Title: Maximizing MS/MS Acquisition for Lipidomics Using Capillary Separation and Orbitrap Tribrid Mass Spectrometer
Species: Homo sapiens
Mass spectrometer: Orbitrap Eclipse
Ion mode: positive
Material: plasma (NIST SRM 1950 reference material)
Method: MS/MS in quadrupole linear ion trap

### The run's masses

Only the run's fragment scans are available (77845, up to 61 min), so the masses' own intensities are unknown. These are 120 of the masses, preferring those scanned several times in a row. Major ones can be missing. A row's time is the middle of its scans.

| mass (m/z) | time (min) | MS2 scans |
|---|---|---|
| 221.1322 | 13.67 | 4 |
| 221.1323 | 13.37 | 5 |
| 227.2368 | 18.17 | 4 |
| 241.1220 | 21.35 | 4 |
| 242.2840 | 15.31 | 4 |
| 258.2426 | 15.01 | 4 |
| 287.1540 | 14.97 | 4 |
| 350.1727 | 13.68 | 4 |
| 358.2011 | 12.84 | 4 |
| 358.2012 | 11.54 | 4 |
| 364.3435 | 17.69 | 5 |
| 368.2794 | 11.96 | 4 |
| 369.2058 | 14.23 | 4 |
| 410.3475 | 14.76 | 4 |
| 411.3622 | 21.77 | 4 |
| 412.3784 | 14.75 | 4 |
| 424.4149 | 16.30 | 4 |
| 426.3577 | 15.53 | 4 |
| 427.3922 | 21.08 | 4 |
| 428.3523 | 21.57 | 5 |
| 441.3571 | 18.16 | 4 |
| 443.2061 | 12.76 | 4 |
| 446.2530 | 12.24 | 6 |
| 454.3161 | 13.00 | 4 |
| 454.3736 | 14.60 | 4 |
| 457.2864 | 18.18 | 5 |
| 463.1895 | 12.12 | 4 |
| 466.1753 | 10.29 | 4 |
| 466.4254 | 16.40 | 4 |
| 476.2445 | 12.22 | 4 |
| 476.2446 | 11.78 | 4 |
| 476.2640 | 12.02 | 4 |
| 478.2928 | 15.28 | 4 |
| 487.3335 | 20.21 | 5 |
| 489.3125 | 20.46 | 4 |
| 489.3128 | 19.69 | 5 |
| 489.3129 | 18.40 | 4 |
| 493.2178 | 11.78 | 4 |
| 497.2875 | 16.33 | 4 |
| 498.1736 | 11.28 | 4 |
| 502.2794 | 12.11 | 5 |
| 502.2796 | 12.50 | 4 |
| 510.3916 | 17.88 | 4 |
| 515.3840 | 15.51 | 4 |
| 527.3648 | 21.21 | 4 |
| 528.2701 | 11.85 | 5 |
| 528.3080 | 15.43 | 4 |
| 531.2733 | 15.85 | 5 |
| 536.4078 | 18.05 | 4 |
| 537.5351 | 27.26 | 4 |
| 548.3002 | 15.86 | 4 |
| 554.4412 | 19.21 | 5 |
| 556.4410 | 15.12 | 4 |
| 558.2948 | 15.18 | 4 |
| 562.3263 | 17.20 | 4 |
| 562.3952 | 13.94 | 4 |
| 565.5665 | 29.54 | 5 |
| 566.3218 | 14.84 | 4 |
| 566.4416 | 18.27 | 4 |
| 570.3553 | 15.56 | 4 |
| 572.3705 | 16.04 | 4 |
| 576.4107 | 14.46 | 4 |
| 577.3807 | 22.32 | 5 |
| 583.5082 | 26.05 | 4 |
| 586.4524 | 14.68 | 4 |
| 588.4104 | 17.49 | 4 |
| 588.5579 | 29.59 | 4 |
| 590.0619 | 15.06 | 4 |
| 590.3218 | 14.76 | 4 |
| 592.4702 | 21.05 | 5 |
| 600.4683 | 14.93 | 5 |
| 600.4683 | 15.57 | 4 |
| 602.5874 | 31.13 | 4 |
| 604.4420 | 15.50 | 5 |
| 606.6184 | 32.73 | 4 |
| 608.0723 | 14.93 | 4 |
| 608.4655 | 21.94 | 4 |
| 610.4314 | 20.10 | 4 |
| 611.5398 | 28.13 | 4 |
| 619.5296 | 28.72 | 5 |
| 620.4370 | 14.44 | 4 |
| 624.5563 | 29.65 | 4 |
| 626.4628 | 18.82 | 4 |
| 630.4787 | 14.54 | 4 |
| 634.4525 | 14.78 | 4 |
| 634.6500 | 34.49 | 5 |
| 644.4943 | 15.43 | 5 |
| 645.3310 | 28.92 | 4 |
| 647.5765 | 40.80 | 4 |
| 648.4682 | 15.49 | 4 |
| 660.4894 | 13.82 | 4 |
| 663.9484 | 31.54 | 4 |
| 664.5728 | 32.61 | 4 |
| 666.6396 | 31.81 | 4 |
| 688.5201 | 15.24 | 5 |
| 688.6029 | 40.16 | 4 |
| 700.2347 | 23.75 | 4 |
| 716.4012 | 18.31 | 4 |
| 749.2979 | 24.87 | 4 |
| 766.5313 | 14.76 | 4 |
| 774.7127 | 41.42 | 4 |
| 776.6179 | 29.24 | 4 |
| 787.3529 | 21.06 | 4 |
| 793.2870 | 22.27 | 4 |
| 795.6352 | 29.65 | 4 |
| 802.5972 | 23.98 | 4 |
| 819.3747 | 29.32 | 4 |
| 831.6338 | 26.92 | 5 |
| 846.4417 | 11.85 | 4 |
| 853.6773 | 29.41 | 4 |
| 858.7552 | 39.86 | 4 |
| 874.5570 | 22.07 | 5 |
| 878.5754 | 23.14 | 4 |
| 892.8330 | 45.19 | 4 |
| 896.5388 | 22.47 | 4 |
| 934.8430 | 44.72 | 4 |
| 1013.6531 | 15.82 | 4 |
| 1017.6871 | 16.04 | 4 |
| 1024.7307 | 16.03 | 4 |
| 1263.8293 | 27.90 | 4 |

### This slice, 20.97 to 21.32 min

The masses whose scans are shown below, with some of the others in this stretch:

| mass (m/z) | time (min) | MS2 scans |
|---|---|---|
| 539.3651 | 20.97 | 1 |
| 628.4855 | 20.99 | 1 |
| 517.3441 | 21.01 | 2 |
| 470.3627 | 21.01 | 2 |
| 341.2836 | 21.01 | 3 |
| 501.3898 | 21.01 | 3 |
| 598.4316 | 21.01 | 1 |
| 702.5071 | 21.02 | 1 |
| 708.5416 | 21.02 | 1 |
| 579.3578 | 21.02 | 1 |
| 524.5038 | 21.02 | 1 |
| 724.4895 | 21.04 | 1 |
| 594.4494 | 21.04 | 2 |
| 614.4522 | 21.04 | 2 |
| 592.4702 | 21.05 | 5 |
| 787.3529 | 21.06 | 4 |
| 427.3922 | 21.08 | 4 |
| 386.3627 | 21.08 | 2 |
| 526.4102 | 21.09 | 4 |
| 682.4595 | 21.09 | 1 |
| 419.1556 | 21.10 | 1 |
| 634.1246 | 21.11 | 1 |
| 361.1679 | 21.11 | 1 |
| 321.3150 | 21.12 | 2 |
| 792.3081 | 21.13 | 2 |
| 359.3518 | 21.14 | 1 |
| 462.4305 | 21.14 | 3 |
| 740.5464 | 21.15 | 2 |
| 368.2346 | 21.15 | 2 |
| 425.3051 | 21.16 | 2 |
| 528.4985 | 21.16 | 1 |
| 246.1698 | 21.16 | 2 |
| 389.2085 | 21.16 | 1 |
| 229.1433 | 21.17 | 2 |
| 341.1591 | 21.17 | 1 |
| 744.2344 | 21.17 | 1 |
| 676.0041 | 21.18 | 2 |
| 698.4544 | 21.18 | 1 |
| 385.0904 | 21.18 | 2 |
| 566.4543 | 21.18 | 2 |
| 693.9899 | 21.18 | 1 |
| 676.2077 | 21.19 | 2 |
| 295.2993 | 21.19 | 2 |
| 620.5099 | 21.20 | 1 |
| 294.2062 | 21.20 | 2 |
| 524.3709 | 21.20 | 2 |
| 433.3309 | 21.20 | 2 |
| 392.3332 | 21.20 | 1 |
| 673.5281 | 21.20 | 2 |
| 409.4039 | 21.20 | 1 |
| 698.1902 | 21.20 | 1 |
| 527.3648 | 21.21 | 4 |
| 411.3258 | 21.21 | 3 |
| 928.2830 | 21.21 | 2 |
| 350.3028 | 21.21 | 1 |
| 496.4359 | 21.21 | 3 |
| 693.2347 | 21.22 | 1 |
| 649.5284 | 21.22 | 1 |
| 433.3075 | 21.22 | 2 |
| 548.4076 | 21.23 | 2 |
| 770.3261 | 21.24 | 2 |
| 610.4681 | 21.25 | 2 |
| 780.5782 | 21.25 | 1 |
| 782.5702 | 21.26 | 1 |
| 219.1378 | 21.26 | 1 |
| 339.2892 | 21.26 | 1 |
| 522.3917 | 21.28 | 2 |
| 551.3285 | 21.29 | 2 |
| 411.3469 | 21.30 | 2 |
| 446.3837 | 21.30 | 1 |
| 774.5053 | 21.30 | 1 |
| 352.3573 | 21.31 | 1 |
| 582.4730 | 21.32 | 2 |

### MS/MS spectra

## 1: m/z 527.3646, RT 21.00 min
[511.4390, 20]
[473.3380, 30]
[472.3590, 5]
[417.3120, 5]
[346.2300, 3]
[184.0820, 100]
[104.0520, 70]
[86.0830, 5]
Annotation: Tentative composition C33H52O3P+. A better scan would help confirm this. Some main peaks are unassigned, so the spectrum may be mixed.

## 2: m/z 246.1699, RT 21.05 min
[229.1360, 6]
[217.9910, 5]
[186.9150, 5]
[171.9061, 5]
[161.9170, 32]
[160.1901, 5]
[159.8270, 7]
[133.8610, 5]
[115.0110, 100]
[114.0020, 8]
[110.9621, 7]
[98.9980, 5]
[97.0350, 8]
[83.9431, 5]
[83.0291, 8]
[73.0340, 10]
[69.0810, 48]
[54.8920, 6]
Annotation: Tentative composition C12H24NO4+. Some main peaks are unassigned, so the spectrum may be mixed.

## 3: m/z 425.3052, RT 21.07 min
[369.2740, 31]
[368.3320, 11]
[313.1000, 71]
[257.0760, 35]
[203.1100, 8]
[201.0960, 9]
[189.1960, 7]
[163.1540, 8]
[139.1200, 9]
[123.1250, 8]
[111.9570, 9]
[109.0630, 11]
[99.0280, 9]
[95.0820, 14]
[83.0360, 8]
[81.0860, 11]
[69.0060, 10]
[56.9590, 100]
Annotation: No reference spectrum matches. No confident formula.

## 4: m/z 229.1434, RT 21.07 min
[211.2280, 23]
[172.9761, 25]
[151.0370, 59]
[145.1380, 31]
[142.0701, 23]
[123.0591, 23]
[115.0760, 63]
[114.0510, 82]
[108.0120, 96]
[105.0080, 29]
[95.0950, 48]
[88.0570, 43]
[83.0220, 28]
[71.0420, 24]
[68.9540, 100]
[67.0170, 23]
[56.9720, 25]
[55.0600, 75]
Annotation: Possibly a dimer of the ion at 115.0760. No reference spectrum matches. No confident formula.

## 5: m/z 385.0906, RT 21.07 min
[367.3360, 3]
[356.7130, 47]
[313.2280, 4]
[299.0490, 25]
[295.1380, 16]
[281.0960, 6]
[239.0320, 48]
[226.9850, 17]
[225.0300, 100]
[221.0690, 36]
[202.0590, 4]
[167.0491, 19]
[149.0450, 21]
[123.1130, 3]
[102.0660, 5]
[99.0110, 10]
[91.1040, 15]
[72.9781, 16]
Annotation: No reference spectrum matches. No confident formula. Neutral losses: C6H10O4 to 239.0320.

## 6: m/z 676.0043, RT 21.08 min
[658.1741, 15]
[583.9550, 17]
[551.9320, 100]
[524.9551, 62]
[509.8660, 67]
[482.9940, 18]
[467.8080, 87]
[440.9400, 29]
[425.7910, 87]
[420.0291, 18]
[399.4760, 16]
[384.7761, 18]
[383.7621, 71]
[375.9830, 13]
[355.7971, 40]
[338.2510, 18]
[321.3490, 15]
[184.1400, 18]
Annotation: Likely inorganic or metal-containing ion. Estimated probability 0.65.

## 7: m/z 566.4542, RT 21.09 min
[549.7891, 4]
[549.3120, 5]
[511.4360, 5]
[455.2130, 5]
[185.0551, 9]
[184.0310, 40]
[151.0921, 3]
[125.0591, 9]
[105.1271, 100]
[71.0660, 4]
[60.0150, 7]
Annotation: Ion formula C30H65NO6P+; adduct and structure open. A better scan would help confirm this. Some main peaks are unassigned, so the spectrum may be mixed.

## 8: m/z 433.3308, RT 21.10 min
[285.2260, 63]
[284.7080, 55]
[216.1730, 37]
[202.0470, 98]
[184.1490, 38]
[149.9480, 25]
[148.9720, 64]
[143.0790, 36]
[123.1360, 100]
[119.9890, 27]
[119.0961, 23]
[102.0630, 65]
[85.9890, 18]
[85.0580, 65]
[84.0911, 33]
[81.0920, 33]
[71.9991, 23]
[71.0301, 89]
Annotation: Tentative composition C27H45O4+. Some main peaks are unassigned, so the spectrum may be mixed.

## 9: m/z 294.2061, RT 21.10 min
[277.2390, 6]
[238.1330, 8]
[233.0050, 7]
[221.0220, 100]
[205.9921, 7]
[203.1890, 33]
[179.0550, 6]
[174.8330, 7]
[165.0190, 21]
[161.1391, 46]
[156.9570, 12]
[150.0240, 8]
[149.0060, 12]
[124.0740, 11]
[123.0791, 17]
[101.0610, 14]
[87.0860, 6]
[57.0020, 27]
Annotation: Tentative composition C17H28NO3+. Some main peaks are unassigned, so the spectrum may be mixed.

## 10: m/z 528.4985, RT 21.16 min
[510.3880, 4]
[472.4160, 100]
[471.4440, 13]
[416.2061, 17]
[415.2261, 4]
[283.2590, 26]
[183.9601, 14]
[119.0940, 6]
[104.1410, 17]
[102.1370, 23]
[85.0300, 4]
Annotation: Tentative composition C32H66NO4+. Some main peaks are unassigned, so the spectrum may be mixed.

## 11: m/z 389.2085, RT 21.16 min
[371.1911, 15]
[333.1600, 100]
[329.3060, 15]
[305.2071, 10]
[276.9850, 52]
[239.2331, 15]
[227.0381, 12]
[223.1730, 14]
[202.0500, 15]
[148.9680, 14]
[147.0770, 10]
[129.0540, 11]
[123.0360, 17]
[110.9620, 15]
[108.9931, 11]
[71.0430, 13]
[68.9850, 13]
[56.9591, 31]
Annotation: Ion formula C24H30NaO3+; adduct and structure open. Another ion of the same compound would help confirm this.

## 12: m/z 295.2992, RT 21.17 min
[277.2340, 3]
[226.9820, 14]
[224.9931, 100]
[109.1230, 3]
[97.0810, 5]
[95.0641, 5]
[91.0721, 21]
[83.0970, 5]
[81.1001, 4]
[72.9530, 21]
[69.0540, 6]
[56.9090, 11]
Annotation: Tentative composition C20H39O+. A better scan would help confirm this. Some main peaks are unassigned, so the spectrum may be mixed.

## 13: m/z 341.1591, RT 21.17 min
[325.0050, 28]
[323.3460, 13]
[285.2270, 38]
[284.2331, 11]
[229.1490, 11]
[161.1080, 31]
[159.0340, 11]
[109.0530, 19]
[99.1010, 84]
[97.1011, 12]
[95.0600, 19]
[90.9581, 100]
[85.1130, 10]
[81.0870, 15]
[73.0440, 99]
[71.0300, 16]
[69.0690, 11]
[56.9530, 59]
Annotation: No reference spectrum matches. No confident formula.

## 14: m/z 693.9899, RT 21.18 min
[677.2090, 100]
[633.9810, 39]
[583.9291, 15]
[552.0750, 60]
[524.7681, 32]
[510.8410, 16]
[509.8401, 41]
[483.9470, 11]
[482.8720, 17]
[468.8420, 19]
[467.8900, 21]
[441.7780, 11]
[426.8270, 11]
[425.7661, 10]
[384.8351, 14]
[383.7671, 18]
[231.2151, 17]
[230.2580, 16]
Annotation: Likely inorganic or metal-containing ion. Estimated probability 0.65.

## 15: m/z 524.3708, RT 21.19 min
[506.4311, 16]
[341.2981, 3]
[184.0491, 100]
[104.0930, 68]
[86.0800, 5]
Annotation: Tentative composition C26H55NO7P+. A better scan would help confirm this. Estimated probability 0.80.

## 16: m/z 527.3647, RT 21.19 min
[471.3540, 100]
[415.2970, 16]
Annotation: Tentative composition C33H52O3P+. A better scan would help confirm this. Some main peaks are unassigned, so the spectrum may be mixed.

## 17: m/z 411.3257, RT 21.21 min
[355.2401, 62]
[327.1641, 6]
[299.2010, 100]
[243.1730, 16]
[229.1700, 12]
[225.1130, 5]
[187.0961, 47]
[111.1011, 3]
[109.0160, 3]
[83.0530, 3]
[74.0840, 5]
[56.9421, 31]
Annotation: Tentative composition C28H43O2+.

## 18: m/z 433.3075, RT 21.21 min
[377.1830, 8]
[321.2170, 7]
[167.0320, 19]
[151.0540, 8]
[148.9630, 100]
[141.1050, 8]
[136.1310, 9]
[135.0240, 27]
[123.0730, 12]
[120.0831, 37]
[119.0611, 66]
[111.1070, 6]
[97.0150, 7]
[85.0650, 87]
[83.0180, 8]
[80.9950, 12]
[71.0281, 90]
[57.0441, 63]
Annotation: Tentative composition C28H42NaO2+. Another ion of the same compound would help confirm this.

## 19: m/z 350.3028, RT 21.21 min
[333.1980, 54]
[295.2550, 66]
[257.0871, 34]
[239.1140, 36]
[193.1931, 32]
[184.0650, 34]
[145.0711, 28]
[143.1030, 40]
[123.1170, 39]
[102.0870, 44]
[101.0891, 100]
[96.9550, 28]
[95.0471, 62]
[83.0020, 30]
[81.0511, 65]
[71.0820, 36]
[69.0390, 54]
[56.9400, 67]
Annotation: Ion formula C20H41NNaO2+; adduct and structure open. Another ion of the same compound would help confirm this. Some main peaks are unassigned, so the spectrum may be mixed.

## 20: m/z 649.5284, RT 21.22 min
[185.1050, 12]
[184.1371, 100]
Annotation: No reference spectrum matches. Ranked ion formulas (unconfirmed): C35H74N2O6P+, score 0.54. The first would be C35H73N2O6P as [M+H]+.

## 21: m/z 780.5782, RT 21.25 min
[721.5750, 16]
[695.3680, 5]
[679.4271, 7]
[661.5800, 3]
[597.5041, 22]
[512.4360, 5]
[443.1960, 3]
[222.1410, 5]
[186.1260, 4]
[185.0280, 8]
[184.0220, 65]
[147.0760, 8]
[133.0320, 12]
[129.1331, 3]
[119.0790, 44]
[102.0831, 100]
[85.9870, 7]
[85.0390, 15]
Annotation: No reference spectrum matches. No confident formula.

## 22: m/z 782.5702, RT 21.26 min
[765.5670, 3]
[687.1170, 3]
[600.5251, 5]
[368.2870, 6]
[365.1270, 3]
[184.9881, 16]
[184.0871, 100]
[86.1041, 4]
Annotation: Tentative composition C44H81NO8P+. Estimated probability 0.85.
Annotated peaks:
184.0871: C13H12O+•

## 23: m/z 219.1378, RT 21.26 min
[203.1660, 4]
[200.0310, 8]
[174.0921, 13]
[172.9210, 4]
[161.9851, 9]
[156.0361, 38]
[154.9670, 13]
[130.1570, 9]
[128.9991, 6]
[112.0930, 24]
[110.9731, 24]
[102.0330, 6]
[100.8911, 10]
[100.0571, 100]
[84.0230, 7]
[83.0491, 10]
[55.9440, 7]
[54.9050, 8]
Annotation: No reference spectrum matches. No confident formula.

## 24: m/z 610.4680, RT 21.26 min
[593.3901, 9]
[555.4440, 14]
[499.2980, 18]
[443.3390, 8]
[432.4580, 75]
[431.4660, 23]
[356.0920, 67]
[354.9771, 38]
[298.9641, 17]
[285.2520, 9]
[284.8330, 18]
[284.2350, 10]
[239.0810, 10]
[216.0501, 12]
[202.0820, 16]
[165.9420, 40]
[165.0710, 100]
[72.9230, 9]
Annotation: Tentative composition C35H64NO7+. A better scan would help confirm this.

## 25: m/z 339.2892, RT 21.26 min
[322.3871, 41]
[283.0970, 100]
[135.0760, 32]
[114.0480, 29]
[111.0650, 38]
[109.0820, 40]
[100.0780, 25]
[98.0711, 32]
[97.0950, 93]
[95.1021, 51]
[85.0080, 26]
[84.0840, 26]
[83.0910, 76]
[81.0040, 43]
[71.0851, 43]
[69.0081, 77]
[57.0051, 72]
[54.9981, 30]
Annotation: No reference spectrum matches. No confident formula.

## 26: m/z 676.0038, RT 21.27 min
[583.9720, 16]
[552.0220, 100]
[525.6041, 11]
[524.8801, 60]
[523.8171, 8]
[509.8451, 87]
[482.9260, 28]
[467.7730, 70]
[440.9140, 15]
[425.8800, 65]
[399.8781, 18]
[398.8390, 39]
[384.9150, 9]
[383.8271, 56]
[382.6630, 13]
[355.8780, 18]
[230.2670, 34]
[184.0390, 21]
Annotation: Likely inorganic or metal-containing ion. Estimated probability 0.65.

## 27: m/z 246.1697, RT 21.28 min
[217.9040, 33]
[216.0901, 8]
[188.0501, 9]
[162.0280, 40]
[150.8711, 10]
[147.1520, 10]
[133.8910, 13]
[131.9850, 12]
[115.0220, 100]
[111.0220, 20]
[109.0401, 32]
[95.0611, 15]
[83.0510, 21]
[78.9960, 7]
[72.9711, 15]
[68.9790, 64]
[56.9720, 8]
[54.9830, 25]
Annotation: Tentative composition C12H24NO4+. Some main peaks are unassigned, so the spectrum may be mixed.

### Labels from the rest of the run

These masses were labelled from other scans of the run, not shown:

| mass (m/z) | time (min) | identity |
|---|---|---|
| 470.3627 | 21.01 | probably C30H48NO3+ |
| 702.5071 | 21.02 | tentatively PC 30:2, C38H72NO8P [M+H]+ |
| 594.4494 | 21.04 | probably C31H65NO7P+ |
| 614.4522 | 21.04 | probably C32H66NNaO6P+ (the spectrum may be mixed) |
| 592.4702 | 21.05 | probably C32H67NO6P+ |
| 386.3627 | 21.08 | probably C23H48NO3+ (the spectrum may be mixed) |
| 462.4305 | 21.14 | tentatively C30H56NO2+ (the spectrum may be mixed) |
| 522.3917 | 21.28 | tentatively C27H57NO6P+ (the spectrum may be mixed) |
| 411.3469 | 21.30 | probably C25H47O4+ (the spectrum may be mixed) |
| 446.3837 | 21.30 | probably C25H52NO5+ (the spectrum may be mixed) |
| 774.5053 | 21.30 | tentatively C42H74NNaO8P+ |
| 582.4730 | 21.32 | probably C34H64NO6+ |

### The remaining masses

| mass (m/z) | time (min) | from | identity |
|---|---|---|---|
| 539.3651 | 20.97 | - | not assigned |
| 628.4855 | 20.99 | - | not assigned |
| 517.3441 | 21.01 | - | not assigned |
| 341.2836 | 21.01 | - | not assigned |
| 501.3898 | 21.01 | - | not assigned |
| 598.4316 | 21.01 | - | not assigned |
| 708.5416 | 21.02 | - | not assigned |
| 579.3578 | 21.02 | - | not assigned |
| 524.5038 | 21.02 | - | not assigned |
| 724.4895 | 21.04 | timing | probably [M+Na]+ of the molecule that gives 702.5071 (tentatively PC 30:2) |
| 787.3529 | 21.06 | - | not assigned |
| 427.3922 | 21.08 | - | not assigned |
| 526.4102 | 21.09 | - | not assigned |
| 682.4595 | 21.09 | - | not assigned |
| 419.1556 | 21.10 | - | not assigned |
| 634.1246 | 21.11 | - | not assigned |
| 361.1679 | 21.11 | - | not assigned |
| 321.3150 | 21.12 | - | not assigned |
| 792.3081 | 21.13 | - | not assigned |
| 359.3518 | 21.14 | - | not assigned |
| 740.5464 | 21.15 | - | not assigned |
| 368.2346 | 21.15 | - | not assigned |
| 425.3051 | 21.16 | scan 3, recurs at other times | not assigned (perhaps background, or a peak's tail) |
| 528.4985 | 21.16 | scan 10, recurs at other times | tentatively C32H66NO4+ (the spectrum may be mixed) (perhaps background, or a peak's tail) |
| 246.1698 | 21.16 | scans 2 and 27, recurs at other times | tentatively C12H24NO4+ (the spectrum may be mixed) (perhaps background, or a peak's tail) |
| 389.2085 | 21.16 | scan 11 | probably C24H30NaO3+ |
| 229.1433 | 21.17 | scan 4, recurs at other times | not assigned (perhaps background, or a peak's tail) |
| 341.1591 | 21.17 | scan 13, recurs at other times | not assigned (perhaps background, or a peak's tail) |
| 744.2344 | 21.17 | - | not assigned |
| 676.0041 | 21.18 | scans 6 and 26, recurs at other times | probably an inorganic or metal-containing ion (perhaps background, or a peak's tail) |
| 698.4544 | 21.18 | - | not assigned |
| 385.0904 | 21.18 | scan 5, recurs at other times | not assigned (perhaps background, or a peak's tail) |
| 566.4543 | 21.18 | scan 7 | probably C30H65NO6P+ (the spectrum may be mixed) |
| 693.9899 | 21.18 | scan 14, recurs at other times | probably an inorganic or metal-containing ion (perhaps background, or a peak's tail) |
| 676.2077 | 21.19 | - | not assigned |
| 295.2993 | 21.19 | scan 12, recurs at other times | tentatively C20H39O+ (the spectrum may be mixed) (perhaps background, or a peak's tail) |
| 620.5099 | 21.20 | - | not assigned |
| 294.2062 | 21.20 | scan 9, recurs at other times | tentatively C17H28NO3+ (the spectrum may be mixed) (perhaps background, or a peak's tail) |
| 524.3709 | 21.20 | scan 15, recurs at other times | tentatively C26H55NO7P+ (perhaps background, or a peak's tail) |
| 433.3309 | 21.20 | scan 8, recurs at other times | tentatively C27H45O4+ (the spectrum may be mixed) (perhaps background, or a peak's tail) |
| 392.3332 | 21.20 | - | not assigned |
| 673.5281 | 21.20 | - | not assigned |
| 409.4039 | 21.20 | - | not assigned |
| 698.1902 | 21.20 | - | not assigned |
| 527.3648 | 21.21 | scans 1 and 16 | tentatively C33H52O3P+ (the spectrum may be mixed) |
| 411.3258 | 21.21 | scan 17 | tentatively C28H43O2+ |
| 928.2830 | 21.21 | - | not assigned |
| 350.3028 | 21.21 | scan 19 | probably C20H41NNaO2+ (the spectrum may be mixed) |
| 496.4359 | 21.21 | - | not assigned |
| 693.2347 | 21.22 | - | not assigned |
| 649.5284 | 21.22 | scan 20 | not assigned |
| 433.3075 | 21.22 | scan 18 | tentatively C28H42NaO2+ |
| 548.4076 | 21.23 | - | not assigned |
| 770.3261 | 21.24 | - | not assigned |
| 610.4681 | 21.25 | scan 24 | tentatively C35H64NO7+ |
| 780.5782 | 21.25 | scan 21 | not assigned |
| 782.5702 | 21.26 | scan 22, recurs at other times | tentatively C44H81NO8P+ (perhaps background, or a peak's tail) |
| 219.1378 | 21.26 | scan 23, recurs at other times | not assigned (perhaps background, or a peak's tail) |
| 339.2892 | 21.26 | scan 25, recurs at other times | not assigned (perhaps background, or a peak's tail) |
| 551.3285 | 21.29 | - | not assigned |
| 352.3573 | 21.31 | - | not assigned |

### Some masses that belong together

- At 21.02 min, 2 masses probably come from one molecule, tentatively PC 30:2 (C38H72NO8P): 702.5071 [M+H]+ and 724.4895 [M+Na]+.